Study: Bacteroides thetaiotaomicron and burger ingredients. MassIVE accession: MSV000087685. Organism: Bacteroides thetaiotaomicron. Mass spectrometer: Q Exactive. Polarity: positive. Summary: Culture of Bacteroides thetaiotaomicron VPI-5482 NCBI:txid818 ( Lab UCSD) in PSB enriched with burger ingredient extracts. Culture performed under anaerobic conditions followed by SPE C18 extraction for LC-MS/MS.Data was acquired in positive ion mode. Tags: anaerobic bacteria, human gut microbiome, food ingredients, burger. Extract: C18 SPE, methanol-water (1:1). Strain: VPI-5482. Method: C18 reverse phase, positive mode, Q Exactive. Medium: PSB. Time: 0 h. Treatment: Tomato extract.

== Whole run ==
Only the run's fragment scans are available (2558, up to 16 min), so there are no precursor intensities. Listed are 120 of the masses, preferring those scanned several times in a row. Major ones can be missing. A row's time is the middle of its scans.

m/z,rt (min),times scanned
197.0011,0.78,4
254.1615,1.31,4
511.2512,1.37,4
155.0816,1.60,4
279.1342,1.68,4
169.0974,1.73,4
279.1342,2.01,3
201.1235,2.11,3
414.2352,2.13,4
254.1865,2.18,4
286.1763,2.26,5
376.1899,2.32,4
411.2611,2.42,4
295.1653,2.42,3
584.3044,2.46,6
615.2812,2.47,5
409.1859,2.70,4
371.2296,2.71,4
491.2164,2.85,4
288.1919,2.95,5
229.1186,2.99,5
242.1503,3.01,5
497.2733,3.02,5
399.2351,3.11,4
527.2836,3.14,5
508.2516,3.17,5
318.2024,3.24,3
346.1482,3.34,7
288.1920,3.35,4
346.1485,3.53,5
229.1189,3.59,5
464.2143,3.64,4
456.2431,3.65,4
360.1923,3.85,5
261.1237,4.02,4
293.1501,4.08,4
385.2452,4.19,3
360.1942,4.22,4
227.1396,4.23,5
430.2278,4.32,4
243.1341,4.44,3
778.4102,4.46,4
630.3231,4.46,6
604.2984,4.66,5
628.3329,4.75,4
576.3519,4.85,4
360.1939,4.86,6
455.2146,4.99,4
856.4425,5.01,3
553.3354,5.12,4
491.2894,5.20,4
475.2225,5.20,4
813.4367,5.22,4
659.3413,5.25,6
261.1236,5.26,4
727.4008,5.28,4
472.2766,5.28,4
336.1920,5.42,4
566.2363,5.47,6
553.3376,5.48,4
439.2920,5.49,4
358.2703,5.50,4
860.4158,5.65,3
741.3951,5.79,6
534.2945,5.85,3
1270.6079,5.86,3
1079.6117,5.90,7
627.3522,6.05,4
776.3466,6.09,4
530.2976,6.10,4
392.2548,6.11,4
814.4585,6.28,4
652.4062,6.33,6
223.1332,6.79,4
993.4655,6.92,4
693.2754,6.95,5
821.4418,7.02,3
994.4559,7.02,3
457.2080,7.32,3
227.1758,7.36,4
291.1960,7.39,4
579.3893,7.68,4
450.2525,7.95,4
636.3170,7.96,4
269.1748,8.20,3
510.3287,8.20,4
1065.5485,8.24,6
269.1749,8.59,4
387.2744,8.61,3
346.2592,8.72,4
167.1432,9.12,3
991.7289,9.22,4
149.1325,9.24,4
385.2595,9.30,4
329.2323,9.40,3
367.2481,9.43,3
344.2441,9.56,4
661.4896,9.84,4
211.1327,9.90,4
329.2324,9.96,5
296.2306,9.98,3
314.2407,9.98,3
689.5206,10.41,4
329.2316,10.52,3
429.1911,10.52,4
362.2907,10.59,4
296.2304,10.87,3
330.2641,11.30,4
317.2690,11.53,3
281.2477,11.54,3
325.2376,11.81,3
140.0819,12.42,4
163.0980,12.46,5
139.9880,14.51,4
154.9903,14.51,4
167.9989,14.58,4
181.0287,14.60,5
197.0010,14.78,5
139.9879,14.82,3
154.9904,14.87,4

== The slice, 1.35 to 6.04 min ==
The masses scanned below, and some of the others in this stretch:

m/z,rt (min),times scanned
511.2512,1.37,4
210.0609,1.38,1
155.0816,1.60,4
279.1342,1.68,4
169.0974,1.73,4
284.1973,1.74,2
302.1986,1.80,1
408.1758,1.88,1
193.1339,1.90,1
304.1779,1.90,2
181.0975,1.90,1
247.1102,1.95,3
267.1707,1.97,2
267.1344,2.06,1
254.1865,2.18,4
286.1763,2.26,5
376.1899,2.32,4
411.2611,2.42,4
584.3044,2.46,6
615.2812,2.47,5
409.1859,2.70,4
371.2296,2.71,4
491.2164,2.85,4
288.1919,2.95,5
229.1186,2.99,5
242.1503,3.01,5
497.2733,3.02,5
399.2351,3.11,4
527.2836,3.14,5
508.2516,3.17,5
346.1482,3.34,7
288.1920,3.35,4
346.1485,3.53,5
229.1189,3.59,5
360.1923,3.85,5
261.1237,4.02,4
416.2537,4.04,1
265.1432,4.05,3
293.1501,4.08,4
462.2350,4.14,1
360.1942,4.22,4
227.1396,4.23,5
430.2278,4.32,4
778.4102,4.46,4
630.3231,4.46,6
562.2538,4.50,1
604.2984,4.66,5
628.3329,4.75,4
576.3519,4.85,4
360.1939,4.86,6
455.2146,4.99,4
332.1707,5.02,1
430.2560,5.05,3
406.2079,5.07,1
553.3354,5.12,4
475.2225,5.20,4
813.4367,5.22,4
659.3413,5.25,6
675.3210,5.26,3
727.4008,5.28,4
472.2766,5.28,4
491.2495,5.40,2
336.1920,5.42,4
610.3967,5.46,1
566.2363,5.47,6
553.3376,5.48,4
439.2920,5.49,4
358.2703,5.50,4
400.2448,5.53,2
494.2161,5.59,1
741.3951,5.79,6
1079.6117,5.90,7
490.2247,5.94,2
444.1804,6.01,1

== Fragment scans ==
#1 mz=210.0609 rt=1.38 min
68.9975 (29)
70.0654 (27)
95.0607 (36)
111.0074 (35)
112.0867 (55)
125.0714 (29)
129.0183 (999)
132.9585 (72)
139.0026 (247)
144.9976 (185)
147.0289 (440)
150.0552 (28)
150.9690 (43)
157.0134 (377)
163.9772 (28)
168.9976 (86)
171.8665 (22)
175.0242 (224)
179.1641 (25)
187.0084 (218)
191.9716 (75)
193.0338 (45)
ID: Likely Citric acid, O=C(O)CC(O)(CC(=O)O)C(=O)O (C6H8O7, [M+NH4]+). (p = 0.90). Class: Carboxylic acids and derivatives.
Peak formulas, by exact mass:
- m/z 193.0338 C6H9O7+ (NH3 lost)
- m/z 175.0242 C6H7O6+ (H2O + NH3 lost)
- m/z 157.0134 C6H5O5+ (2 H2O + NH3 lost)
- m/z 147.0289 C5H7O5+ (CH5NO2 lost)
- m/z 129.0183 C5H5O4+
Ranked candidates for C6H8O7 [M+NH4]+:
- 0.90 Citric acid, O=C(O)CC(O)(CC(=O)O)C(=O)O
- 0.10 none of these

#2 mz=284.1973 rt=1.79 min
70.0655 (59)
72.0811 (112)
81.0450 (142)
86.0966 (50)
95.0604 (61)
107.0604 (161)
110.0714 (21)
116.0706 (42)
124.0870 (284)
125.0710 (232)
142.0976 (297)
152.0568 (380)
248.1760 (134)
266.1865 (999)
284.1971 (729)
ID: C14H26N3O3+; most likely C14H25N3O3 as [M+H]+. No structure assigned. This scan alone may not settle the call. (p = 0.87).
Peak formulas, by exact mass:
- m/z 284.1971 C14H26N3O3+ (precursor)
- m/z 266.1865 C14H24N3O2+ (H2O lost)
- m/z 248.1760 C14H22N3O+ (2 H2O lost)
- m/z 142.0976 C6H12N3O+
- m/z 125.0710 C6H9N2O+
- m/z 124.0870 C6H10N3+
- m/z 116.0706 C5H10NO2+
- m/z 107.0604 C6H7N2+
- m/z 95.0604 C5H7N2+
- m/z 86.0966 C5H12N+
- m/z 81.0450 C4H5N2+
- m/z 72.0811 C4H10N+
- m/z 70.0655 C4H8N+

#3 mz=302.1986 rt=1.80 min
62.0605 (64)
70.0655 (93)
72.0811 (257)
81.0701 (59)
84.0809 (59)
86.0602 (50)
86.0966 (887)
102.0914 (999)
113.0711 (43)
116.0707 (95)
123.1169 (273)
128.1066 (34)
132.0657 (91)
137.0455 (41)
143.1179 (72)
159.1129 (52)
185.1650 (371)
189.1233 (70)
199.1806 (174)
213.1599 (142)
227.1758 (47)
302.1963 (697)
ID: Small ions: 143.1179 C7H15N2O+, 123.1169 C9H15+, 102.0914 C5H12NO+, 86.0966 C5H12N+, 86.0602 C4H8NO+, 84.0809 C5H10N+, 81.0701 C6H9+, 72.0811 C4H10N+, 70.0655 C4H8N+, 62.0605 C2H8NO+. Possible markers: 86.0966 (leucine or isoleucine immonium). No formula scored well. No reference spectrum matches.

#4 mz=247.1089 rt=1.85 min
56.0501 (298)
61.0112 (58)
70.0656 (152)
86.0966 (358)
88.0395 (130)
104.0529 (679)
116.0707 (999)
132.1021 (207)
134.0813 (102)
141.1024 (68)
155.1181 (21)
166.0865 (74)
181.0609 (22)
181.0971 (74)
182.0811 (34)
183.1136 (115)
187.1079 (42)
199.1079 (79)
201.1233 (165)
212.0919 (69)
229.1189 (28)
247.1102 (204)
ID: Small ions: 141.1024 C7H13N2O+, 88.0395 C3H6NO2+, 70.0656 C4H8N+, 56.0501 C3H6N+. Possible markers: 70.0656 (proline immonium). No formula scored well. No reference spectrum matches.

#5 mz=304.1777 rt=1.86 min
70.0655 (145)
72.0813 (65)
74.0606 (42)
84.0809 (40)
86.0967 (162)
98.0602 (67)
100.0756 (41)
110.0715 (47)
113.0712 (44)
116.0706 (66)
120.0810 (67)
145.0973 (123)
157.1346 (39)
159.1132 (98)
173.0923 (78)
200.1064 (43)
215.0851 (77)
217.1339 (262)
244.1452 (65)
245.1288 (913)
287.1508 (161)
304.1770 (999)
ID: Best ion formula, uncertain: C15H22N5O2+. (p = 0.74).
Peak formulas, by exact mass:
- m/z 304.1770 C15H22N5O2+ (precursor)
- m/z 287.1508 C15H19N4O2+ (NH3 lost)
- m/z 245.1288 C14H17N2O2+ (CH5N3 lost)
- m/z 244.1452 C14H18N3O+ (CH4N2O lost)
- m/z 217.1339 C13H17N2O+ (C2H5N3O lost)
- m/z 200.1064 C13H14NO+
- m/z 159.1132 C7H15N2O2+
- m/z 157.1346 C8H17N2O+
- m/z 145.0973 C6H13N2O2+
- m/z 120.0810 C8H10N+
- m/z 116.0706 C5H10NO2+
- m/z 113.0712 C5H9N2O+
- m/z 110.0715 C5H8N3+
- m/z 100.0756 C5H10NO+
- m/z 98.0602 C5H8NO+
- m/z 86.0967 C5H12N+
- m/z 84.0809 C5H10N+
- m/z 74.0606 C3H8NO+
- m/z 72.0813 C4H10N+
- m/z 70.0655 C4H8N+
Ranked candidates for C15H21N5O2 [M+H]+:
- 0.17 N=C(N)NCCCC1NC(=O)C(Cc2ccccc2)NC1=O
- 0.83 none of these

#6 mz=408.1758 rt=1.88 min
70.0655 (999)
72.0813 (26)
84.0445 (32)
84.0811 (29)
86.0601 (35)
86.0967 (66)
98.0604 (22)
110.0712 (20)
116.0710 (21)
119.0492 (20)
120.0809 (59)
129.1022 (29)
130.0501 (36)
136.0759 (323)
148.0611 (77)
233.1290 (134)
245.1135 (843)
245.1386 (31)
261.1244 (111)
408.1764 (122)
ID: Likely Tyr-Pro-Glu, NC(Cc1ccc(O)cc1)C(=O)N1CCCC1C(=O)NC(CCC(=O)O)C(=O)O or a close isomer (C19H25N3O7, [M+H]+). (p = 0.77). Class: Polypeptides.
Peak formulas, by exact mass:
- m/z 408.1764 C19H26N3O7+ (precursor)
- m/z 261.1244 C14H17N2O3+
- m/z 245.1135 C10H17N2O5+
- m/z 233.1290 C13H17N2O2+
- m/z 148.0611 C5H10NO4+
- m/z 136.0759 C8H10NO+
- m/z 120.0809 C8H10N+
- m/z 86.0967 C5H12N+
- m/z 70.0655 C4H8N+

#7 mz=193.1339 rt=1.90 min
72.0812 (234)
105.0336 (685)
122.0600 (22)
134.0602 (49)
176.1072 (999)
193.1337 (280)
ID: Tentatively Aminobutyl benzamide, NCCCCNC(=O)c1ccccc1 (C11H16N2O, [M+H]+). (p = 0.68). Class: Benzene and substituted derivatives.
Peak formulas, by exact mass:
- m/z 193.1337 C11H17N2O+ (precursor)
- m/z 176.1072 C11H14NO+ (NH3 lost)
- m/z 134.0602 C8H8NO+ (C3H9N lost)
- m/z 105.0336 C7H5O+ (C4H12N2 lost)
- m/z 72.0812 C4H10N+
Ranked candidates for C11H16N2O [M+H]+:
- 0.68 Aminobutyl benzamide, NCCCCNC(=O)c1ccccc1
- 0.32 none of these

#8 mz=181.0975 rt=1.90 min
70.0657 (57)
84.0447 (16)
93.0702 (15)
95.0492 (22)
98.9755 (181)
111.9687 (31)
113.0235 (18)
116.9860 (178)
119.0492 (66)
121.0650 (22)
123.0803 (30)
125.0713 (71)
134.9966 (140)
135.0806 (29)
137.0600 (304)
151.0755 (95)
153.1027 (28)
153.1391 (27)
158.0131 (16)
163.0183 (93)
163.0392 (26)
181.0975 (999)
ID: Ion formula C9H13N2O2+; adduct and structure open. This scan alone may not settle the call.

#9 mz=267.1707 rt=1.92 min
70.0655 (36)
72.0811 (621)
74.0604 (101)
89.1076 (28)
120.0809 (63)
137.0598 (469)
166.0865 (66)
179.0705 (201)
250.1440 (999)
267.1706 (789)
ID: Likely COc1cc(CCC(=O)NCCCCN)ccc1O (C14H22N2O3, [M+H]+). (p = 0.76). Class: Phenols.
Peak formulas, by exact mass:
- m/z 267.1706 C14H23N2O3+ (precursor)
- m/z 250.1440 C14H20NO3+ (NH3 lost)
- m/z 179.0705 C10H11O3+ from *C(=O)CCc1ccc(O)c(OC)c1
- m/z 166.0865 C9H12NO2+
- m/z 137.0598 C8H9O2+ from *Cc1ccc(O)c(OC)c1
- m/z 120.0809 C8H10N+
- m/z 74.0604 C3H8NO+
- m/z 72.0811 C4H10N+ from *CCCCN
Ranked candidates for C14H22N2O3 [M+H]+:
- 0.76 COc1cc(CCC(=O)NCCCCN)ccc1O
- 0.24 none of these

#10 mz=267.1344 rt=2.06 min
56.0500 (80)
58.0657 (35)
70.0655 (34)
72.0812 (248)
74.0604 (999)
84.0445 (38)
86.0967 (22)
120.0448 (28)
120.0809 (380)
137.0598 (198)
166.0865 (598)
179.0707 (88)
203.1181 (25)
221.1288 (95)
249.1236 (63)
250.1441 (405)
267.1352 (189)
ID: Likely H-Thr-Phe-OH, CC(O)C(N)C(=O)NC(Cc1ccccc1)C(=O)O or a close isomer (C13H18N2O4, [M+H]+). (p = 0.82). Class: Carboxylic acids and derivatives.
Peak formulas, by exact mass:
- m/z 267.1352 C13H19N2O4+ (precursor)
- m/z 249.1236 C13H17N2O3+ (H2O lost)
- m/z 221.1288 C12H17N2O2+ (CH2O2 lost)
- m/z 179.0707 C10H11O3+ (C3H8N2O lost)
- m/z 166.0865 C9H12NO2+
- m/z 137.0598 C8H9O2+
- m/z 120.0809 C8H10N+
- m/z 74.0604 C3H8NO+
- m/z 72.0812 C4H10N+
- m/z 56.0500 C3H6N+

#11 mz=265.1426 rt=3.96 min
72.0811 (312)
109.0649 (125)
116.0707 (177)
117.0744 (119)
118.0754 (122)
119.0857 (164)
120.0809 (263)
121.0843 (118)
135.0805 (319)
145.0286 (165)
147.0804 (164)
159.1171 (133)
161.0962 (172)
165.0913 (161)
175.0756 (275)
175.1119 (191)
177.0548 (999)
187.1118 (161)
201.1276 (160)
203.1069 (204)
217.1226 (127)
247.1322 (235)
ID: Precursor loses H2O to 247.1322, CH2O2 + H2O to 201.1276, C6H10O4 to 119.0857. Small ions: 159.1171 C12H15+, 135.0805 C9H11O+, 120.0809 C8H10N+, 119.0857 C9H11+, 116.0707 C5H10NO2+, 109.0649 C7H9O+, 72.0811 C4H10N+. Possible markers: 120.0809 (phenylalanine immonium). No formula scored well. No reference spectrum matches.

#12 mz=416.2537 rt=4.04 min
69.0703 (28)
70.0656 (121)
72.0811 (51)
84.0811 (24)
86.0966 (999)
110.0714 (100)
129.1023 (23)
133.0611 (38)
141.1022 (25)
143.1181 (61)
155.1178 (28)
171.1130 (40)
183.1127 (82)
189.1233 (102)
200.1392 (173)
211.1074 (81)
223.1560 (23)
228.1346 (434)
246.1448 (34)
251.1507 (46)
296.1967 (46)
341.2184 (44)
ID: Ranked ion formulas (unconfirmed): C23H34N3O4+, score 0.77. If right, neutral C23H33N3O4, [M+H]+. If C23H34N3O4+: assigned ions: 296.1967 C15H26N3O3+, 228.1346 C10H18N3O3+, 211.1074 C10H15N2O3+, 200.1392 C9H18N3O2+, 189.1233 C8H17N2O3+, 183.1127 C9H15N2O2+, 171.1130 C8H15N2O2+, 143.1181 C7H15N2O+, 110.0714 C5H8N3+, 86.0966 C5H12N+, 72.0811 C4H10N+, 70.0656 C4H8N+. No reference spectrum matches.

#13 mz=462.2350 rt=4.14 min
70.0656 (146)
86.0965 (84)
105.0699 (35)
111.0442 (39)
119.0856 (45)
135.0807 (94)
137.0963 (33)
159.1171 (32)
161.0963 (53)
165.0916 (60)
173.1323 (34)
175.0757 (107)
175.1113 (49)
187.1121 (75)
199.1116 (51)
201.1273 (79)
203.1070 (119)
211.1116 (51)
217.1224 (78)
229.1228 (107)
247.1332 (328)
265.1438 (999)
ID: Tentatively dihydrophaseic acid 4-O-glucoside, CC(C=CC1(O)C2(C)COC1(C)CC(OC1OC(CO)C(O)C(O)C1O)C2)=CC(=O)O or a related isomer (C21H32O10, [M+NH4]+). (p = 0.60). Class: Prenol lipids.
Peak formulas, by exact mass:
- m/z 265.1438 C15H21O4+
- m/z 247.1332 C15H19O3+
- m/z 229.1228 C15H17O2+
- m/z 217.1224 C14H17O2+
- m/z 211.1116 C15H15O+
- m/z 203.1070 C13H15O2+
- m/z 201.1273 C14H17O+
- m/z 199.1116 C14H15O+
- m/z 187.1121 C13H15O+
- m/z 175.1113 C12H15O+
- m/z 175.0757 C11H11O2+
- m/z 165.0916 C10H13O2+
- m/z 161.0963 C11H13O+
- m/z 135.0807 C9H11O+
- m/z 119.0856 C9H11+

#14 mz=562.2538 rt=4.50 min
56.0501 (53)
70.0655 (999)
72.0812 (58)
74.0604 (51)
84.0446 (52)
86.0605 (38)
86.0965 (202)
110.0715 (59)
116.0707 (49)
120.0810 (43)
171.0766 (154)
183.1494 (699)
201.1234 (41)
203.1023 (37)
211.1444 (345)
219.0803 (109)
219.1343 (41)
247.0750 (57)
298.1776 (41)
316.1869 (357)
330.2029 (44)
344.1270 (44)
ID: C23H40N5O9S+; most likely C23H39N5O9S as [M+H]+. No structure assigned. (p = 0.81).
Peak formulas, by exact mass:
- m/z 344.1270 C14H22N3O5S+
- m/z 330.2029 C15H28N3O5+
- m/z 316.1869 C14H26N3O5+
- m/z 219.1343 C9H19N2O4+
- m/z 211.1444 C11H19N2O2+
- m/z 201.1234 C9H17N2O3+
- m/z 183.1494 C10H19N2O+
- m/z 171.0766 C7H11N2O3+
- m/z 120.0810 C8H10N+
- m/z 116.0707 C5H10NO2+
- m/z 110.0715 C5H8N3+
- m/z 86.0965 C5H12N+
- m/z 84.0446 C4H6NO+
- m/z 74.0604 C3H8NO+
- m/z 72.0812 C4H10N+
- m/z 70.0655 C4H8N+
- m/z 56.0501 C3H6N+
Ranked candidates for C23H39N5O9S [M+H]+:
- 0.11 CSCCC(NC(=O)C(N)CC(=O)O)C(=O)N1CCCC1C(=O)NC(CC(C)C)C(=O)NC(CO)C(=O)O (in silico)
- 0.89 none of these

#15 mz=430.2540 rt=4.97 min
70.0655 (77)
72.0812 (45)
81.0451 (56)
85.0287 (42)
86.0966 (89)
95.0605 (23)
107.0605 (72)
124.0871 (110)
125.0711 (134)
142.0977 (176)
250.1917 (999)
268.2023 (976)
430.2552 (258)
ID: C20H36N3O7+; most likely C20H35N3O7 as [M+H]+. No structure assigned. (p = 0.99). Class: Fatty Acyls.
Peak formulas, by exact mass:
- m/z 430.2552 C20H36N3O7+ (precursor)
- m/z 268.2023 C14H26N3O2+
- m/z 250.1917 C14H24N3O+
- m/z 142.0977 C6H12N3O+
- m/z 125.0711 C6H9N2O+
- m/z 124.0871 C6H10N3+
- m/z 107.0605 C6H7N2+
- m/z 86.0966 C5H12N+
- m/z 85.0287 C4H5O2+
- m/z 81.0451 C4H5N2+
- m/z 72.0812 C4H10N+
- m/z 70.0655 C4H8N+
Ranked candidates for C20H35N3O7 [M+H]+:
- 0.22 CCCCCCCC(=O)NC(COC1OC(CO)C(O)C(O)C1O)Cc1cnc[nH]1 (in silico)
- 0.78 none of these

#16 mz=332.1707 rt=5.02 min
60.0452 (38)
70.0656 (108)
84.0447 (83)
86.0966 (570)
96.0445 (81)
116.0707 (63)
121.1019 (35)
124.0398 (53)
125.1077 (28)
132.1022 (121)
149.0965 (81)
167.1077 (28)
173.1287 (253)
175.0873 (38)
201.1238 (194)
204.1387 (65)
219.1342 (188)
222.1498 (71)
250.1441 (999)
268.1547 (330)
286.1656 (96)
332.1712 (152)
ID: C15H26NO7+; most likely C15H25NO7 as [M+H]+. No structure assigned. (p = 0.96). Class: Carboxylic acids and derivatives.
Peak formulas, by exact mass:
- m/z 332.1712 C15H26NO7+ (precursor)
- m/z 286.1656 C14H24NO5+ (CH2O2 lost)
- m/z 268.1547 C14H22NO4+ (CH2O2 + H2O lost)
- m/z 250.1441 C14H20NO3+
- m/z 222.1498 C13H20NO2+
- m/z 204.1387 C13H18NO+
- m/z 149.0965 C10H13O+
- m/z 132.1022 C6H14NO2+
- m/z 124.0398 C6H6NO2+
- m/z 116.0707 C5H10NO2+
- m/z 96.0445 C5H6NO+
- m/z 86.0966 C5H12N+
- m/z 84.0447 C4H6NO+
- m/z 70.0656 C4H8N+

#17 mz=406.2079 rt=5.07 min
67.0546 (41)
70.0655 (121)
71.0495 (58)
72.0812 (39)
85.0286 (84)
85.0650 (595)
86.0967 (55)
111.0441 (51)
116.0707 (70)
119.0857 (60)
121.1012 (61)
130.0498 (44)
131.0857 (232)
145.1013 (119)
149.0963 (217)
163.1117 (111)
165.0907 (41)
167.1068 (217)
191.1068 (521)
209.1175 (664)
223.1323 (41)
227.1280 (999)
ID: Ion formula C18H32NO9+; adduct and structure open. (p = 1.00). Class: Fatty Acyls.
Peak formulas, by exact mass:
- m/z 227.1280 C12H19O4+
- m/z 223.1323 C13H19O3+
- m/z 209.1175 C12H17O3+
- m/z 191.1068 C12H15O2+
- m/z 167.1068 C10H15O2+
- m/z 165.0907 C10H13O2+
- m/z 163.1117 C11H15O+
- m/z 149.0963 C10H13O+
- m/z 145.1013 C11H13+
- m/z 131.0857 C10H11+
- m/z 121.1012 C9H13+
- m/z 119.0857 C9H11+
- m/z 111.0441 C6H7O2+
- m/z 85.0650 C5H9O+
- m/z 85.0286 C4H5O2+
- m/z 71.0495 C4H7O+
- m/z 67.0546 C5H7+

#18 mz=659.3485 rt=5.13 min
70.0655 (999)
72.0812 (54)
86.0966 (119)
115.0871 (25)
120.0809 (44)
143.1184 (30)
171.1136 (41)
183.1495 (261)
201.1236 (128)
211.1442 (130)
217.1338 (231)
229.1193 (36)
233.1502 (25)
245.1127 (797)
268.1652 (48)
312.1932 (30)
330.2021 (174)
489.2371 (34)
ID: Small ions: 86.0966 C5H12N+, 72.0812 C4H10N+, 70.0655 C4H8N+. Possible markers: 70.0655 (proline immonium). No formula scored well. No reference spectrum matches.

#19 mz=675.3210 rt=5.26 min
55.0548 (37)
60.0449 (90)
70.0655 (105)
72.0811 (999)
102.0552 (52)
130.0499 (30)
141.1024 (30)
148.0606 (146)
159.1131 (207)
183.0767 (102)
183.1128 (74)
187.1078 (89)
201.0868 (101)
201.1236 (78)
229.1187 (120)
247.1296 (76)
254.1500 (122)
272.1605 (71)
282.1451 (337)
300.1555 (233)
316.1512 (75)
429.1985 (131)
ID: C28H47N6O13+; most likely C28H46N6O13 as [M+H]+. No structure assigned. (p = 0.92).
Peak formulas, by exact mass:
- m/z 316.1512 C13H22N3O6+
- m/z 300.1555 C13H22N3O5+
- m/z 282.1451 C13H20N3O4+
- m/z 272.1605 C12H22N3O4+
- m/z 254.1500 C12H20N3O3+
- m/z 229.1187 C10H17N2O4+
- m/z 201.1236 C9H17N2O3+
- m/z 201.0868 C8H13N2O4+
- m/z 187.1078 C8H15N2O3+
- m/z 183.1128 C9H15N2O2+
- m/z 183.0767 C8H11N2O3+
- m/z 159.1131 C7H15N2O2+
- m/z 148.0606 C5H10NO4+
- m/z 102.0552 C4H8NO2+
- m/z 72.0811 C4H10N+
- m/z 70.0655 C4H8N+
- m/z 60.0449 C2H6NO+
Ranked candidates for C28H46N6O13 [M+H]+:
- 0.15 CC(=O)NC(C)C(=O)NC(CO)C(=O)NC(C(=O)NC(CCC(=O)O)C(=O)NC(C(=O)NC(CCC(=O)O)C(=O)O)C(C)C)C(C)C (in silico)
- 0.85 none of these

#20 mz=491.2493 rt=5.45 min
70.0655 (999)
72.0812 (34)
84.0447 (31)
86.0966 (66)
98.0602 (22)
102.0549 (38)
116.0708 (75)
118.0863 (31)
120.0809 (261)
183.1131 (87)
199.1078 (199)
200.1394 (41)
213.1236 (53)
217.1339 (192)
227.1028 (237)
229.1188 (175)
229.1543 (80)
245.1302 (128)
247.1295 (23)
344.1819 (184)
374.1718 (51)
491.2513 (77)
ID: C24H35N4O7+; most likely C24H34N4O7 as [M+H]+. No structure assigned. (p = 0.99). Class: Polypeptides.
Peak formulas, by exact mass:
- m/z 491.2513 C24H35N4O7+ (precursor)
- m/z 374.1718 C19H24N3O5+
- m/z 344.1819 C15H26N3O6+
- m/z 229.1543 C11H21N2O3+
- m/z 229.1188 C10H17N2O4+
- m/z 227.1028 C10H15N2O4+
- m/z 217.1339 C13H17N2O+
- m/z 213.1236 C10H17N2O3+
- m/z 200.1394 C9H18N3O2+
- m/z 199.1078 C9H15N2O3+
- m/z 183.1131 C9H15N2O2+
- m/z 120.0809 C8H10N+
- m/z 116.0708 C5H10NO2+
- m/z 86.0966 C5H12N+
- m/z 70.0655 C4H8N+
Ranked candidates for C24H34N4O7 [M+H]+:
- 0.23 CC(C)C(NC(=O)C(CCC(=O)O)NC(=O)C1CCCN1C(=O)C(N)Cc1ccccc1)C(=O)O (in silico)
- 0.77 none of these

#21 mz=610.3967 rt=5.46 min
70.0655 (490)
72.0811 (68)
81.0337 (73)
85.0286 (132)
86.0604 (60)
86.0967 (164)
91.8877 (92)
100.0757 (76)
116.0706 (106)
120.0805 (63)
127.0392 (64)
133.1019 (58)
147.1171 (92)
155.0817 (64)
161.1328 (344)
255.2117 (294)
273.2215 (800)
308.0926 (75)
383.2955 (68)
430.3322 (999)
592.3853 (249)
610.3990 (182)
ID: Best ion formula, uncertain: C33H56NO9+. (p = 0.88). Class: Steroids and steroid derivatives.
Peak formulas, by exact mass:
- m/z 610.3990 C33H56NO9+ (precursor)
- m/z 592.3853 C33H54NO8+ (H2O lost)
- m/z 430.3322 C27H44NO3+
- m/z 383.2955 C26H39O2+
- m/z 308.0926 C18H14NO4+
- m/z 273.2215 C19H29O+
- m/z 255.2117 C19H27+
- m/z 161.1328 C12H17+
- m/z 147.1171 C11H15+
- m/z 133.1019 C10H13+
- m/z 127.0392 C6H7O3+
- m/z 120.0805 C8H10N+
- m/z 116.0706 C5H10NO2+
- m/z 100.0757 C5H10NO+
- m/z 86.0967 C5H12N+
- m/z 86.0604 C4H8NO+
- m/z 85.0286 C4H5O2+
- m/z 81.0337 C5H5O+
- m/z 72.0811 C4H10N+
- m/z 70.0655 C4H8N+

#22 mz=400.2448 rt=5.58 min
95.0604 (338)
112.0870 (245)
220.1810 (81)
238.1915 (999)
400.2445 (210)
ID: C19H34N3O6+; most likely C19H33N3O6 as [M+H]+. No structure assigned. (p = 0.93).
Peak formulas, by exact mass:
- m/z 400.2445 C19H34N3O6+ (precursor)
- m/z 238.1915 C13H24N3O+
- m/z 220.1810 C13H22N3+
- m/z 112.0870 C5H10N3+
- m/z 95.0604 C5H7N2+
Ranked candidates for C19H33N3O6 [M+H]+:
- 0.18 CCCCCCCC(=O)NCCc1cncn1C1OC(CO)C(O)C(O)C1O (in silico)
- 0.82 none of these

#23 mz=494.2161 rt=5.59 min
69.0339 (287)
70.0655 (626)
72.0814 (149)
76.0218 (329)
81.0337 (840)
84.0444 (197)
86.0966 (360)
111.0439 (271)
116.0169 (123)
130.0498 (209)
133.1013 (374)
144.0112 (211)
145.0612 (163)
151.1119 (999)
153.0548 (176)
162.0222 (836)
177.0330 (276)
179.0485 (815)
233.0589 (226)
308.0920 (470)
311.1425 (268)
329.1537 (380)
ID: C20H36N3O9S+; most likely C20H35N3O9S as [M+H]+. No structure assigned. (p = 0.96). Class: Carboxylic acids and derivatives.
Peak formulas, by exact mass:
- m/z 329.1537 C15H25N2O4S+
- m/z 311.1425 C15H23N2O3S+
- m/z 308.0920 C10H18N3O6S+
- m/z 162.0222 C5H8NO3S+
- m/z 153.0548 C8H9O3+
- m/z 151.1119 C10H15O+
- m/z 145.0612 C5H9N2O3+
- m/z 144.0112 C5H6NO2S+
- m/z 133.1013 C10H13+
- m/z 130.0498 C5H8NO3+
- m/z 116.0169 C4H6NOS+
- m/z 111.0439 C6H7O2+
- m/z 86.0966 C5H12N+
- m/z 84.0444 C4H6NO+
- m/z 81.0337 C5H5O+
- m/z 76.0218 C2H6NS+
- m/z 72.0814 C4H10N+
- m/z 70.0655 C4H8N+
- m/z 69.0339 C4H5O+
Ranked candidates for C20H35N3O9S [M+H]+:
- 0.12 CCCCCC(O)C(O)C(CC=O)SCC(NC(=O)CCC(N)C(=O)O)C(=O)NCC(=O)O (in silico)
- 0.04 CCCCCC(O)CC(CC(=O)O)SCC(NC(=O)CCC(N)C(=O)O)C(=O)NCC(=O)O (in silico)
- 0.84 none of these

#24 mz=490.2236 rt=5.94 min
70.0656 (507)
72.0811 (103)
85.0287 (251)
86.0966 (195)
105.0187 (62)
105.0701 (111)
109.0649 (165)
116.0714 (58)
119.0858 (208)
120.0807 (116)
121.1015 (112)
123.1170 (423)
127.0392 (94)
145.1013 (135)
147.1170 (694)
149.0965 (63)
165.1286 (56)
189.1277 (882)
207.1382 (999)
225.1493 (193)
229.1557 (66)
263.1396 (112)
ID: Ranked ion formulas (unconfirmed): C29H32NO6+, score 0.67. If C29H32NO6+: assigned ions: 225.1493 C13H21O3+, 207.1382 C13H19O2+, 189.1277 C13H17O+, 149.0965 C10H13O+, 147.1170 C11H15+, 145.1013 C11H13+, 127.0392 C6H7O3+, 123.1170 C9H15+, 121.1015 C9H13+, 120.0807 C8H10N+, 119.0858 C9H11+, 116.0714 C5H10NO2+, 109.0649 C7H9O+, 105.0701 C8H9+, 105.0187 C3H5O4+, 86.0966 C5H12N+, 85.0287 C4H5O2+, 72.0811 C4H10N+, 70.0656 C4H8N+. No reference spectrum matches.

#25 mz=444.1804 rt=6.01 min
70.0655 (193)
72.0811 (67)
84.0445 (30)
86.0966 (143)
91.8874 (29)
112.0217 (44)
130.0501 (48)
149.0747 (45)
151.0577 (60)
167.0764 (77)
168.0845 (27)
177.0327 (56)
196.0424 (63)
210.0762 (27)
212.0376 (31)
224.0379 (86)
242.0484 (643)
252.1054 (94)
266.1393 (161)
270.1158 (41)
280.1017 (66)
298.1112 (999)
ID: Best ion formula, uncertain: C19H30N3O7S+. (p = 0.50).
Peak formulas, by exact mass:
- m/z 298.1112 C14H20NO4S+
- m/z 280.1017 C14H18NO3S+
- m/z 270.1158 C13H20NO3S+
- m/z 266.1393 C14H20NO4+
- m/z 252.1054 C13H18NO2S+
- m/z 242.0484 C10H12NO4S+
- m/z 224.0379 C10H10NO3S+
- m/z 196.0424 C9H10NO2S+
- m/z 151.0577 C9H11S+
- m/z 149.0747 C5H13N2OS+
- m/z 130.0501 C5H8NO3+
- m/z 112.0217 C5H6NS+
- m/z 86.0966 C5H12N+
- m/z 72.0811 C4H10N+
- m/z 70.0655 C4H8N+

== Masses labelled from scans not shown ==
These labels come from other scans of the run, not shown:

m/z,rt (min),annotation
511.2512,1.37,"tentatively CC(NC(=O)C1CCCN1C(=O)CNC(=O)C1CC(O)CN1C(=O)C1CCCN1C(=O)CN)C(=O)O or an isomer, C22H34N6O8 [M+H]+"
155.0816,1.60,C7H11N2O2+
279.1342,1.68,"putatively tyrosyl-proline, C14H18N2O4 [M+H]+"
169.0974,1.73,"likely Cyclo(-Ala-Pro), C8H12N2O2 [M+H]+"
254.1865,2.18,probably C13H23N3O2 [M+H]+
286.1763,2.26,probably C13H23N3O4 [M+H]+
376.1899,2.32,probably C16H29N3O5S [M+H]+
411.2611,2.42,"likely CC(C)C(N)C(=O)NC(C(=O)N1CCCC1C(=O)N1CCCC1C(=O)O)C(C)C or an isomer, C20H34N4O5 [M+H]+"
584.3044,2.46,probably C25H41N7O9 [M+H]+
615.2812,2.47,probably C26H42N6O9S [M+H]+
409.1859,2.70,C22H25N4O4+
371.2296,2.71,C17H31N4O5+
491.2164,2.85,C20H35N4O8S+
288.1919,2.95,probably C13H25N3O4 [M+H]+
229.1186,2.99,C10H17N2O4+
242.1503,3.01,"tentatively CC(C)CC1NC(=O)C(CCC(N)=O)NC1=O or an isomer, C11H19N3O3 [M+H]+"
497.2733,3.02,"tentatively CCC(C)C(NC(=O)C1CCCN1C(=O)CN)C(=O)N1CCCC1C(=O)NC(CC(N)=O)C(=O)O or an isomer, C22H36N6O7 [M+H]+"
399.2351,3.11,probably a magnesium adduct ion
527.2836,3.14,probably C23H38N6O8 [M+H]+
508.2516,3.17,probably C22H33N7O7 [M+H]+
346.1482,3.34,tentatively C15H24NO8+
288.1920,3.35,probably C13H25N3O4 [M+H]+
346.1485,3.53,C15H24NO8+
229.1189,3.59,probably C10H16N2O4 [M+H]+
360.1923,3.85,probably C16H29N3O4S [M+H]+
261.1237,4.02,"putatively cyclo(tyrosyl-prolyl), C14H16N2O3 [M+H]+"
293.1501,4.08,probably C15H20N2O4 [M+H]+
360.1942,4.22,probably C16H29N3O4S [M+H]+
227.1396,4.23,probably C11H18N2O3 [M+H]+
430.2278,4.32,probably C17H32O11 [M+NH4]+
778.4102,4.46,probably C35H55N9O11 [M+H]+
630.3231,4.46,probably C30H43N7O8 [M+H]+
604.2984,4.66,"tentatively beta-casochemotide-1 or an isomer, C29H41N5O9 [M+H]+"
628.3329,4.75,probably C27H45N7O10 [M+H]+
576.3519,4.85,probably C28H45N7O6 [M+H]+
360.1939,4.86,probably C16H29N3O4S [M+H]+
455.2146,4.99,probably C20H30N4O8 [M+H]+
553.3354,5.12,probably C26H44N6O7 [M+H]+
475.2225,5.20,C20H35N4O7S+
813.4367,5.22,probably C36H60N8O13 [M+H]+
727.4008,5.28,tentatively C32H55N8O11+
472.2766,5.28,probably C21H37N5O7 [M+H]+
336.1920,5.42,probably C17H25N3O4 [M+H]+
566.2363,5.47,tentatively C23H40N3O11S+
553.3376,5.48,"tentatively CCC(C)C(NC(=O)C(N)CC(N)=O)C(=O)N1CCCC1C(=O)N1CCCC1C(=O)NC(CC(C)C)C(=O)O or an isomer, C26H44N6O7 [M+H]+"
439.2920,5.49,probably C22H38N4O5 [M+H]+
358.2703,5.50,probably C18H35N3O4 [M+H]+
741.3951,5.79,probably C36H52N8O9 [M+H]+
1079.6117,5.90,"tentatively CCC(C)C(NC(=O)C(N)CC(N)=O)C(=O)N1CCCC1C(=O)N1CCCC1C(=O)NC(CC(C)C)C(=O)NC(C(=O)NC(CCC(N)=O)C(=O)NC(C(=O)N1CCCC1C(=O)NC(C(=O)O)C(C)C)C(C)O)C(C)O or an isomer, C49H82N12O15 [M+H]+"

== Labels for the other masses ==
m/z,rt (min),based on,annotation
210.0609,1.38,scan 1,"likely Citric acid, C6H8O7 [M+NH4]+"
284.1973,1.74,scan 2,probably C14H25N3O3 [M+H]+
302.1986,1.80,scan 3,unassigned
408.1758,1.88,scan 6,"likely Tyr-Pro-Glu or an isomer, C19H25N3O7 [M+H]+"
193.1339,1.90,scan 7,"tentatively Aminobutyl benzamide, C11H16N2O [M+H]+"
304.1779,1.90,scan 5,tentatively C15H22N5O2+
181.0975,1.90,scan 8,probably C9H13N2O2+
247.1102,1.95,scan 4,unassigned
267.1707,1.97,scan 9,"likely COc1cc(CCC(=O)NCCCCN)ccc1O, C14H22N2O3 [M+H]+"
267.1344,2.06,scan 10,"likely H-Thr-Phe-OH or an isomer, C13H18N2O4 [M+H]+"
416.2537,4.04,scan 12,unassigned
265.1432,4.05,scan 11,unassigned
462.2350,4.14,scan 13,"tentatively dihydrophaseic acid 4-O-glucoside or an isomer, C21H32O10 [M+NH4]+"
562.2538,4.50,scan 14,probably C23H39N5O9S [M+H]+
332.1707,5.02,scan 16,probably C15H25NO7 [M+H]+
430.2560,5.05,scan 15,probably C20H35N3O7 [M+H]+
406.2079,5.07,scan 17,C18H32NO9+
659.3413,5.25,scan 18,unassigned
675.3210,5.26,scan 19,probably C28H46N6O13 [M+H]+
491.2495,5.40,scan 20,probably C24H34N4O7 [M+H]+
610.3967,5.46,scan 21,tentatively C33H56NO9+
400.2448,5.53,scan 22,probably C19H33N3O6 [M+H]+
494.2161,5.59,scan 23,probably C20H35N3O9S [M+H]+
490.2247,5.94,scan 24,unassigned
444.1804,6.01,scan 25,tentatively C19H30N3O7S+